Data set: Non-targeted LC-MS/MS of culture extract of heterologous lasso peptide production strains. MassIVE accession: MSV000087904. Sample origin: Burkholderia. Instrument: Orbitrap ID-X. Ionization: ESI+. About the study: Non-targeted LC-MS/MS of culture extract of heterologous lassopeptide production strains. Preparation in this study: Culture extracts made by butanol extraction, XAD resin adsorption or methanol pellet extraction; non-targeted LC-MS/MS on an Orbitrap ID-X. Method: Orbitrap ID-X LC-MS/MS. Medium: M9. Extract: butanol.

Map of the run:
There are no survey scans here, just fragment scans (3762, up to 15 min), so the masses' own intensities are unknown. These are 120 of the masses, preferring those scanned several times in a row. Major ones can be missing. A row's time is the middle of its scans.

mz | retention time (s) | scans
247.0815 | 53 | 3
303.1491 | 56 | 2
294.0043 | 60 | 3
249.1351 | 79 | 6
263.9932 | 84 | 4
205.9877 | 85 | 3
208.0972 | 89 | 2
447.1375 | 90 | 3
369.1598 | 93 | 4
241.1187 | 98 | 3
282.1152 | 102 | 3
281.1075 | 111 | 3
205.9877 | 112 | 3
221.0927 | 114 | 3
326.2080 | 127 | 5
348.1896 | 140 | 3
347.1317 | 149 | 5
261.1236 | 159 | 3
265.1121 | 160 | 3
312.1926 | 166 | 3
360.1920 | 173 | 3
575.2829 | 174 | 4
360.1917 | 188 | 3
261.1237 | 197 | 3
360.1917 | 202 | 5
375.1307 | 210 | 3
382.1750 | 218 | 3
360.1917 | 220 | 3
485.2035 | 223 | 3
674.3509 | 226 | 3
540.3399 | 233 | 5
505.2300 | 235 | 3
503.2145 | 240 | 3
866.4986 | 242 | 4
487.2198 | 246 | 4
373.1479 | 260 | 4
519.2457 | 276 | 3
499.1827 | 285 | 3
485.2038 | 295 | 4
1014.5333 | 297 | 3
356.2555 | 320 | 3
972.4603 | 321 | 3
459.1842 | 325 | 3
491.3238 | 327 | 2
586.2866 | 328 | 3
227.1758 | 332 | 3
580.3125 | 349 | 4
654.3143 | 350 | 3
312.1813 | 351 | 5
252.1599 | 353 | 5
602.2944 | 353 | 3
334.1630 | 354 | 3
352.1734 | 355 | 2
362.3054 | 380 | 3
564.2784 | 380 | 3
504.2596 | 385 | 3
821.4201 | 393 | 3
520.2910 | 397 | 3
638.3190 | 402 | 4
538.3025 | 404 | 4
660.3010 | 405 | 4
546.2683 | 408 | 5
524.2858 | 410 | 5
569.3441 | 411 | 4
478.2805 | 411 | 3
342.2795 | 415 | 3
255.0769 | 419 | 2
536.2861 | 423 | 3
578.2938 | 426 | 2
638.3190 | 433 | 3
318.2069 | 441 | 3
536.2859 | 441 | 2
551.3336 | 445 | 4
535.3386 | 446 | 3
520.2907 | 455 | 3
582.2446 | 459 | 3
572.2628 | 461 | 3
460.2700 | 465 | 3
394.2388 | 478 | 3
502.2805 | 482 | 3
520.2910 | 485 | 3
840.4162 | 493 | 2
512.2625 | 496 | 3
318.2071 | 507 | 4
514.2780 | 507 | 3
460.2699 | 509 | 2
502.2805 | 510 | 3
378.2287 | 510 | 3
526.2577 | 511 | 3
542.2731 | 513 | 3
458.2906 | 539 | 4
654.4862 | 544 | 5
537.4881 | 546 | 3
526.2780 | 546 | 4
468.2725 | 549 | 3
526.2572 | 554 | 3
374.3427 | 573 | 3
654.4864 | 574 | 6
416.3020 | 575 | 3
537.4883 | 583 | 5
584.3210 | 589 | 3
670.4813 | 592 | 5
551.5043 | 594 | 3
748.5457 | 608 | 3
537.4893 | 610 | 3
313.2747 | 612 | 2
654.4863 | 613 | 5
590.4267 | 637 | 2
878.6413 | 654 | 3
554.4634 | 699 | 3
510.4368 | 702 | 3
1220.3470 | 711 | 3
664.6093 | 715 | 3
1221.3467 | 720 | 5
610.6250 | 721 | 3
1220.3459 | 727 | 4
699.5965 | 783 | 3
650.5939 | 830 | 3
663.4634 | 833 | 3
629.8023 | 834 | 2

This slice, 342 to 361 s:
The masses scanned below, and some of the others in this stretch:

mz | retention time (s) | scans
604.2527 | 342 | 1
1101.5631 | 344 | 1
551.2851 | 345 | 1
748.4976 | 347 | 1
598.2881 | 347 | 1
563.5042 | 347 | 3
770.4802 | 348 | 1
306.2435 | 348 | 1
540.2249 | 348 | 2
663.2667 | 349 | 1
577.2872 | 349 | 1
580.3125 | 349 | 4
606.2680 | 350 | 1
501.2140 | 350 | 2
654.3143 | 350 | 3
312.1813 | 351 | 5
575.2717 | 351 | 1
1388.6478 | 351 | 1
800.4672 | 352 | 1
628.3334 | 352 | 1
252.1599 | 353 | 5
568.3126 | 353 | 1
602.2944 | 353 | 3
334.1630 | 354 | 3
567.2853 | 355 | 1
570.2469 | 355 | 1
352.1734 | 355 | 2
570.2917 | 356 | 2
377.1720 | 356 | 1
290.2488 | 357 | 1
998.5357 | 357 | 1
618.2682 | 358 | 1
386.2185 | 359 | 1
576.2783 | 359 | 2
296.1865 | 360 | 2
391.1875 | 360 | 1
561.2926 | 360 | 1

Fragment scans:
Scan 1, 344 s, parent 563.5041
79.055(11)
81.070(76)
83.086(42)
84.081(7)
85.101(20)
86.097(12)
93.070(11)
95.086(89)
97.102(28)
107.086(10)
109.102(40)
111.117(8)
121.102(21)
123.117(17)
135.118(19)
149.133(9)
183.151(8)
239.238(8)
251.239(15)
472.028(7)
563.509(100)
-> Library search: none. No formula scored well. Fragments with one fitting formula: 123.117 C9H15+, 111.117 C8H15+, 107.086 C8H11+, 97.102 C7H13+, 95.086 C7H11+, 93.070 C7H9+, 86.097 C5H12N+, 85.101 C6H13+, 84.081 C5H10N+, 83.086 C6H11+, 81.070 C6H9+, 79.055 C6H7+.

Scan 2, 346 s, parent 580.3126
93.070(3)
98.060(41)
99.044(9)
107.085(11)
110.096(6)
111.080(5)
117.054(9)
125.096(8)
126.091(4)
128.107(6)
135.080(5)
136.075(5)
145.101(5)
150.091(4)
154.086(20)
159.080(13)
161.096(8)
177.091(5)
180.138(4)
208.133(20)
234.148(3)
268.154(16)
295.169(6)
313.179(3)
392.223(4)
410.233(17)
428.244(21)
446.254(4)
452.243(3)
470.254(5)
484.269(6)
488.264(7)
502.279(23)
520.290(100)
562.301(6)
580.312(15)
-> Composition C30H46NO10+; not identified further.
Peaks: 98.060 C5H8NO+ | 99.044 C5H7O2+ | 107.085 C8H11+ | 110.096 C7H12N+ | 111.080 C7H11O+ | 117.054 C5H9O3+ | 125.096 C8H13O+ | 128.107 C7H14NO+ | 135.080 C9H11O+ | 136.075 C8H10NO+ | 145.101 C11H13+ | 154.086 C8H12NO2+ | 159.080 C11H11O+ | 161.096 C11H13O+ | 177.091 C11H13O2+ | 180.138 C11H18NO+ | 208.133 C12H18NO2+ | 268.154 C14H22NO4+ | 295.169 C20H23O2+ | 428.244 C25H34NO5+ | 470.254 C27H36NO6+ | 484.269 C28H38NO6+ | 488.264 C27H38NO7+ | 502.279 C28H40NO7+ | 520.290 C28H42NO8+ | 562.301 C30H44NO9+ | 580.312 C30H46NO10+ (precursor)

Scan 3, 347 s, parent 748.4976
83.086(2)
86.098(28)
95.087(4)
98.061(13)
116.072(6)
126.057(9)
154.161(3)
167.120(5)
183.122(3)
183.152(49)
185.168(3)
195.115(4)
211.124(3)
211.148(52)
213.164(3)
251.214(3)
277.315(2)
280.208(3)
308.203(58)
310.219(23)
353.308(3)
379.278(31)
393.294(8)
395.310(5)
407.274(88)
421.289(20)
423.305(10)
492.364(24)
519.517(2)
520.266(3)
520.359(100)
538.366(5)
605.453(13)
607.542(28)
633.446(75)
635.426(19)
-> C38H66N7O8+; most likely C38H65N7O8 as [M+H]+. No structure assigned. Likely class: Polypeptides. This scan alone may not settle the call.
Peaks: 211.148 C16H19+ | 310.219 C10H28N7O4+

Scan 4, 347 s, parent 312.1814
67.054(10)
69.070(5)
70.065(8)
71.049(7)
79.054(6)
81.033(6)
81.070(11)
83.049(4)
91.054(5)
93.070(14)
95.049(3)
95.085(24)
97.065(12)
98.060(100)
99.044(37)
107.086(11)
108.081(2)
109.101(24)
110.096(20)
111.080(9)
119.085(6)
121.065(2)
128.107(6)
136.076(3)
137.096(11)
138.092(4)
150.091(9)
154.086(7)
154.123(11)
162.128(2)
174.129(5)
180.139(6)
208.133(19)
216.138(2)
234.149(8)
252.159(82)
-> Composition C16H26NO5+; not identified further.
Peaks: 67.054 C5H7+ | 69.070 C5H9+ | 70.065 C4H8N+ | 71.049 C4H7O+ | 79.054 C6H7+ | 81.033 C5H5O+ | 81.070 C6H9+ | 91.054 C7H7+ | 93.070 C7H9+ | 95.085 C7H11+ | 97.065 C6H9O+ | 98.060 C5H8NO+ | 99.044 C5H7O2+ | 107.086 C8H11+ | 109.101 C8H13+ | 110.096 C7H12N+ | 111.080 C7H11O+ | 119.085 C9H11+ | 128.107 C7H14NO+ | 137.096 C9H13O+ | 150.091 C9H12NO+ | 154.086 C8H12NO2+ | 154.123 C9H16NO+ | 180.139 C11H18NO+ | 208.133 C12H18NO2+ | 234.149 C14H20NO2+ | 252.159 C14H22NO3+

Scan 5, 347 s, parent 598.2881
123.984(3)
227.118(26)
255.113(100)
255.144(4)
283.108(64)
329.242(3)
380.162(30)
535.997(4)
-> C30H40N5O8+; most likely C30H39N5O8 as [M+H]+. No structure assigned.
Peaks: 227.118 C14H15N2O+ | 255.113 C15H15N2O2+ | 283.108 C16H15N2O3+ | 380.162 C23H24O5+•

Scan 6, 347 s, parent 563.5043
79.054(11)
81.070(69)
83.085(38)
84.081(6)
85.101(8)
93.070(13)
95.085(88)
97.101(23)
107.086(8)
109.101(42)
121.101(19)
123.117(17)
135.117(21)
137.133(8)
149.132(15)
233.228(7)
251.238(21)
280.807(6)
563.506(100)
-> Composition C36H67O4+; not identified further. Likely class: Glycerolipids.
Peaks: 79.054 C6H7+ | 81.070 C6H9+ | 83.085 C6H11+ | 85.101 C6H13+ | 93.070 C7H9+ | 95.085 C7H11+ | 97.101 C7H13+ | 107.086 C8H11+ | 109.101 C8H13+ | 121.101 C9H13+ | 123.117 C9H15+ | 135.117 C10H15+ | 137.133 C10H17+ | 149.132 C11H17+ | 251.238 C17H31O+ | 563.506 C36H67O4+ (precursor)

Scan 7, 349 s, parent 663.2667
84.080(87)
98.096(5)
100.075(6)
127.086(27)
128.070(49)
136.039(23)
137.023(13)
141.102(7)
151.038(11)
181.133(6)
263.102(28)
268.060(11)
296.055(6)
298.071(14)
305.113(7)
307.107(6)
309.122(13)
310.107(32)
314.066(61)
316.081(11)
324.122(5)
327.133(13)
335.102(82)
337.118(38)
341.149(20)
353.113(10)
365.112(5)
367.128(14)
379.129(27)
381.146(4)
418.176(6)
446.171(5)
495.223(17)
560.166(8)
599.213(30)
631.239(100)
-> Tentative composition C34H39N4O10+.
Peaks: 84.080 C5H10N+ | 98.096 C6H12N+ | 100.075 C5H10NO+ | 127.086 C6H11N2O+ | 128.070 C6H10NO2+ | 136.039 C7H6NO2+ | 137.023 C7H5O3+ | 141.102 C7H13N2O+ | 151.038 C8H7O3+ | 181.133 C10H17N2O+ | 263.102 C13H15N2O4+ | 268.060 C15H10NO4+ | 296.055 C16H10NO5+ | 298.071 C16H12NO5+ | 305.113 C15H17N2O5+ | 307.107 C18H15N2O3+ | 309.122 C18H17N2O3+ | 310.107 C18H16NO4+ | 314.066 C16H12NO6+ | 316.081 C16H14NO6+ | 324.122 C19H18NO4+ | 327.133 C18H19N2O4+ | 335.102 C19H15N2O4+ | 337.118 C19H17N2O4+ | 341.149 C19H21N2O4+ | 353.113 C19H17N2O5+ | 365.112 C20H17N2O5+ | 367.128 C20H19N2O5+ | 379.129 C21H19N2O5+ | 381.146 C21H21N2O5+ | 418.176 C24H24N3O4+ | 446.171 C25H24N3O5+ | 560.166 C29H26N3O9+ | 599.213 C32H31N4O8+ | 631.239 C33H35N4O9+

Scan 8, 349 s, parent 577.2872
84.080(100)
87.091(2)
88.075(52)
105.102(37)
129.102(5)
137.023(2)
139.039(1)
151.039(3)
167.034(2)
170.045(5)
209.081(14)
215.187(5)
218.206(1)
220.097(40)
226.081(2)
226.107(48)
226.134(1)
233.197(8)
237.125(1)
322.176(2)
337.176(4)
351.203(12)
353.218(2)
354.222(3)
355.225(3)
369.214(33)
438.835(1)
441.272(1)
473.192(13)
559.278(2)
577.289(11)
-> C28H41N4O9+; most likely C28H40N4O9 as [M+H]+. No structure assigned.
Peaks: 84.080 C5H10N+ | 88.075 C4H10NO+ | 105.102 C4H13N2O+ | 129.102 C6H13N2O+ | 170.045 C7H8NO4+ | 209.081 C11H13O4+ | 215.187 C10H23N4O+ | 220.097 C12H14NO3+ | 226.107 C11H16NO4+ | 233.197 C10H25N4O2+ | 351.203 C17H27N4O4+ | 369.214 C17H29N4O5+ | 473.192 C24H29N2O8+ | 577.289 C28H41N4O9+ (precursor)

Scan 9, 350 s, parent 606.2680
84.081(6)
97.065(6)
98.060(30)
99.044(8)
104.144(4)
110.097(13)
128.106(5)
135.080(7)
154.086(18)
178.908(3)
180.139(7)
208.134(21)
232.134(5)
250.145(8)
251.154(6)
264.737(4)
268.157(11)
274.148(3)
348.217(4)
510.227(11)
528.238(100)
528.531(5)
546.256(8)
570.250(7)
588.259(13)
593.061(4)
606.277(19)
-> Tentative composition C28H45ClNO11+.

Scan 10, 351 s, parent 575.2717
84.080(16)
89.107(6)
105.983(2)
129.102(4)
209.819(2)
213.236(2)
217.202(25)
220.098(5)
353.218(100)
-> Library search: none. No formula scored well. Fragments with one fitting formula: 89.107 C4H13N2+, 84.080 C5H10N+. Commonly read as 84.080 (lysine or pipecolate immonium), though other structures fit.

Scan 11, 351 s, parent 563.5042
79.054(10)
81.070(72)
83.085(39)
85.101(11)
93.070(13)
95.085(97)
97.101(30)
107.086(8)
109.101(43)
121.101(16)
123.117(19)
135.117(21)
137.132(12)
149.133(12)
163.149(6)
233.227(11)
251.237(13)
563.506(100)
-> Composition C36H67O4+; not identified further. Likely class: Glycerolipids.
Peaks: 79.054 C6H7+ | 81.070 C6H9+ | 83.085 C6H11+ | 85.101 C6H13+ | 93.070 C7H9+ | 95.085 C7H11+ | 97.101 C7H13+ | 107.086 C8H11+ | 109.101 C8H13+ | 121.101 C9H13+ | 123.117 C9H15+ | 135.117 C10H15+ | 137.132 C10H17+ | 149.133 C11H17+ | 163.149 C12H19+ | 233.227 C17H29+ | 251.237 C17H31O+ | 563.506 C36H67O4+ (precursor)

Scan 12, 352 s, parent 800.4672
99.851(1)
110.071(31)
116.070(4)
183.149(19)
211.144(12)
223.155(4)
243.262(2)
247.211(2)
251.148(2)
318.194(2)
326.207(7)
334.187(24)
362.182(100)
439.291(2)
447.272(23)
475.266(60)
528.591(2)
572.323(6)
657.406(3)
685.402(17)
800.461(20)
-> C39H62N9O9+; most likely C39H61N9O9 as [M+H]+. No structure assigned.
Peaks: 110.071 C5H8N3+ | 183.149 C10H19N2O+ | 211.144 C11H19N2O2+ | 326.207 C16H28N3O4+ | 447.272 C22H35N6O4+ | 572.323 C32H46NO8+ | 685.402 C34H53N8O7+ | 800.461 C39H62N9O9+ (precursor)

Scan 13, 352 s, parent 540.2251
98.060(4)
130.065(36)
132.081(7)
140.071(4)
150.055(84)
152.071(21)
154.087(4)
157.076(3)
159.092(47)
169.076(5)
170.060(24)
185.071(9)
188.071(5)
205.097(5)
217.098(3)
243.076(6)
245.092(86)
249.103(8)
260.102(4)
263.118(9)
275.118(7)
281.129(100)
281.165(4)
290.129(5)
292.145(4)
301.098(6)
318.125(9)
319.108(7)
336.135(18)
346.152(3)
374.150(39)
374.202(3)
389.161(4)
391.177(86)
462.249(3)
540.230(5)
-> C30H30N5O5+; most likely C30H29N5O5 as [M+H]+. No structure assigned.
Peaks: 130.065 C9H8N+ | 132.081 C9H10N+ | 140.071 C7H10NO2+ | 150.055 C8H8NO2+ | 152.071 C8H10NO2+ | 159.092 C10H11N2+ | 169.076 C11H9N2+ | 170.060 C11H8NO+ | 185.071 C11H9N2O+ | 188.071 C11H10NO2+ | 205.097 C11H13N2O2+ | 243.076 C13H11N2O3+ | 245.092 C13H13N2O3+ | 249.103 C16H13N2O+ | 263.118 C17H15N2O+ | 275.118 C18H15N2O+ | 281.129 C17H17N2O2+ | 290.129 C18H16N3O+ | 292.145 C18H18N3O+ | 301.098 C19H13N2O2+ | 319.108 C19H15N2O3+ | 336.135 C19H18N3O3+ | 374.150 C22H20N3O3+ | 391.177 C22H23N4O3+ | 540.230 C30H30N5O5+ (precursor)

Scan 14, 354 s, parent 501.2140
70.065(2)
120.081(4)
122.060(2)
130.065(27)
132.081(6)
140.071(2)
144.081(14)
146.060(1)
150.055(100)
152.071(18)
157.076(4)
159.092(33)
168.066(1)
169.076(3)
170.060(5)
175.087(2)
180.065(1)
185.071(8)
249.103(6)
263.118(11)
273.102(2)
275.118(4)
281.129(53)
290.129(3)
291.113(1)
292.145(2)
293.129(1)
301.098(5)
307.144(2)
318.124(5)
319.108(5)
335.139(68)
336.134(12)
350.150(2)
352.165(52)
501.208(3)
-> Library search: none. Candidate ion formulas, none certain: C28H29N4O5+, score 0.25. Fragments with one fitting formula: 159.092 C10H11N2+, 152.071 C8H10NO2+, 144.081 C10H10N+, 132.081 C9H10N+, 130.065 C9H8N+. Commonly read as 159.092 (tryptophan immonium), 130.065 (indole methylene), though other structures fit.

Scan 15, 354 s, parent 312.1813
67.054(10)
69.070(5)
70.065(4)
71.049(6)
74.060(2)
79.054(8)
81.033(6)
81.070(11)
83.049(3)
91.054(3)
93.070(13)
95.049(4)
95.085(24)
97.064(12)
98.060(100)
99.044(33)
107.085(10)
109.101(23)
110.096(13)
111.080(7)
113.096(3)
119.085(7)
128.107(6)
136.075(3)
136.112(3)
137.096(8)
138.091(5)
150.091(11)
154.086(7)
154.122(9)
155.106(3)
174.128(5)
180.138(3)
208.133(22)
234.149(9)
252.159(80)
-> C16H26NO5+; most likely C16H25NO5 as [M+H]+. No structure assigned.
Peaks: 67.054 C5H7+ | 69.070 C5H9+ | 70.065 C4H8N+ | 71.049 C4H7O+ | 79.054 C6H7+ | 81.033 C5H5O+ | 81.070 C6H9+ | 93.070 C7H9+ | 95.085 C7H11+ | 97.064 C6H9O+ | 98.060 C5H8NO+ | 99.044 C5H7O2+ | 107.085 C8H11+ | 109.101 C8H13+ | 110.096 C7H12N+ | 111.080 C7H11O+ | 119.085 C9H11+ | 128.107 C7H14NO+ | 137.096 C9H13O+ | 138.091 C8H12NO+ | 150.091 C9H12NO+ | 154.086 C8H12NO2+ | 154.122 C9H16NO+ | 174.128 C12H16N+ | 208.133 C12H18NO2+ | 234.149 C14H20NO2+ | 252.159 C14H22NO3+
Structure candidates for C16H25NO5 [M+H]+, most likely first: CC(=O)OC(C)C=CC(=O)NC1CC(C)C(CC=O)OC1C (in silico): 0.14 | other: 0.86

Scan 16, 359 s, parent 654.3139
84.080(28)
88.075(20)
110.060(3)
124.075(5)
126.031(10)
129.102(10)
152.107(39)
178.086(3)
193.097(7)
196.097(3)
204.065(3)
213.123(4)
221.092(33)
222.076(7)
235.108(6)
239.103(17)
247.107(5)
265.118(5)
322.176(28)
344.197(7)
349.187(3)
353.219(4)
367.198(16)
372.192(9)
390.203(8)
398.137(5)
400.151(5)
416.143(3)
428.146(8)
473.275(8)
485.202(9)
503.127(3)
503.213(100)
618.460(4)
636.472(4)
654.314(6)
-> C33H44N5O9+; most likely C33H43N5O9 as [M+H]+. No structure assigned.
Peaks: 84.080 C5H10N+ | 88.075 C4H10NO+ | 124.075 C7H10NO+ | 129.102 C6H13N2O+ | 152.107 C9H14NO+ | 193.097 C10H13N2O2+ | 213.123 C10H17N2O3+ | 221.092 C11H13N2O3+ | 222.076 C11H12NO4+ | 235.108 C12H15N2O3+ | 239.103 C11H15N2O4+ | 247.107 C13H15N2O3+ | 265.118 C13H17N2O4+ | 322.176 C16H24N3O4+ | 344.197 C19H26N3O3+ | 372.192 C20H26N3O4+ | 390.203 C20H28N3O5+ | 400.151 C20H22N3O6+ | 428.146 C21H22N3O7+ | 485.202 C24H29N4O7+ | 503.213 C24H31N4O8+ | 654.314 C33H44N5O9+ (precursor)

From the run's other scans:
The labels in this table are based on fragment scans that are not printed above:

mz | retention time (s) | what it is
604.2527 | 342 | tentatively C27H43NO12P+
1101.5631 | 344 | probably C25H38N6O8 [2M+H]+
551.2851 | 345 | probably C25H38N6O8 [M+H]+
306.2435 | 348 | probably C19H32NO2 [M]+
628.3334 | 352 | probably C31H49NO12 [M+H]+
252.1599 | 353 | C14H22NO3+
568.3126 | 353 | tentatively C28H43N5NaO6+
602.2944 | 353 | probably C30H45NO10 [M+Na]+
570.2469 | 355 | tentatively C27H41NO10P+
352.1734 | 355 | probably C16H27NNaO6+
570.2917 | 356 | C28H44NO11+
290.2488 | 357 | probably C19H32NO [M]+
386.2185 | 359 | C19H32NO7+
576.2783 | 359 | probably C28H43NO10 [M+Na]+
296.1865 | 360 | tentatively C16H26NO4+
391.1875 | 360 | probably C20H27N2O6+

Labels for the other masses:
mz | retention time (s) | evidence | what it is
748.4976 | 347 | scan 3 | probably C38H65N7O8 [M+H]+
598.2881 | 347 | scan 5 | probably C30H39N5O8 [M+H]+
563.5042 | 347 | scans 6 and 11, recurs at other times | C36H67O4+ (perhaps background, or a peak's tail)
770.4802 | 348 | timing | probably [M+Na]+ of the molecule that gives 748.4976 (C38H65N7O8)
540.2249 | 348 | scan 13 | probably C30H29N5O5 [M+H]+
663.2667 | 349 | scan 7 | tentatively C34H39N4O10+
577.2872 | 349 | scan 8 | probably C28H40N4O9 [M+H]+
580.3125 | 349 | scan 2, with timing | probably [M+H]+ of the molecule that gives 602.2944 (C30H45NO10)
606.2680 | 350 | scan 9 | tentatively C28H45ClNO11+
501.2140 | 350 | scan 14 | unlabelled
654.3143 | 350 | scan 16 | probably C33H43N5O9 [M+H]+
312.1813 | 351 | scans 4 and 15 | probably C16H25NO5 [M+H]+
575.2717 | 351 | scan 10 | unlabelled
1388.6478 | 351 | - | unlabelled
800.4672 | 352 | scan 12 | probably C39H61N9O9 [M+H]+
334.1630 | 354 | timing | probably [M+Na]+ of the molecule that gives 312.1813 (C16H25NO5)
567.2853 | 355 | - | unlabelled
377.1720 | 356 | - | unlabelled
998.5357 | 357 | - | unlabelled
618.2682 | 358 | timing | probably [M+K]+ of the molecule that gives 602.2944 (C30H45NO10)
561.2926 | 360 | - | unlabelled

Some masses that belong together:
- At 347 s, 2 masses probably come from one molecule, C38H65N7O8: 748.4976 [M+H]+ and 770.4802 [M+Na]+.
- At 351 s, 2 masses probably come from one molecule, C16H25NO5: 312.1813 [M+H]+ and 334.1630 [M+Na]+.
- At 353 s, 3 masses probably come from one molecule, C30H45NO10: 602.2944 [M+Na]+, 580.3125 [M+H]+ and 618.2682 [M+K]+.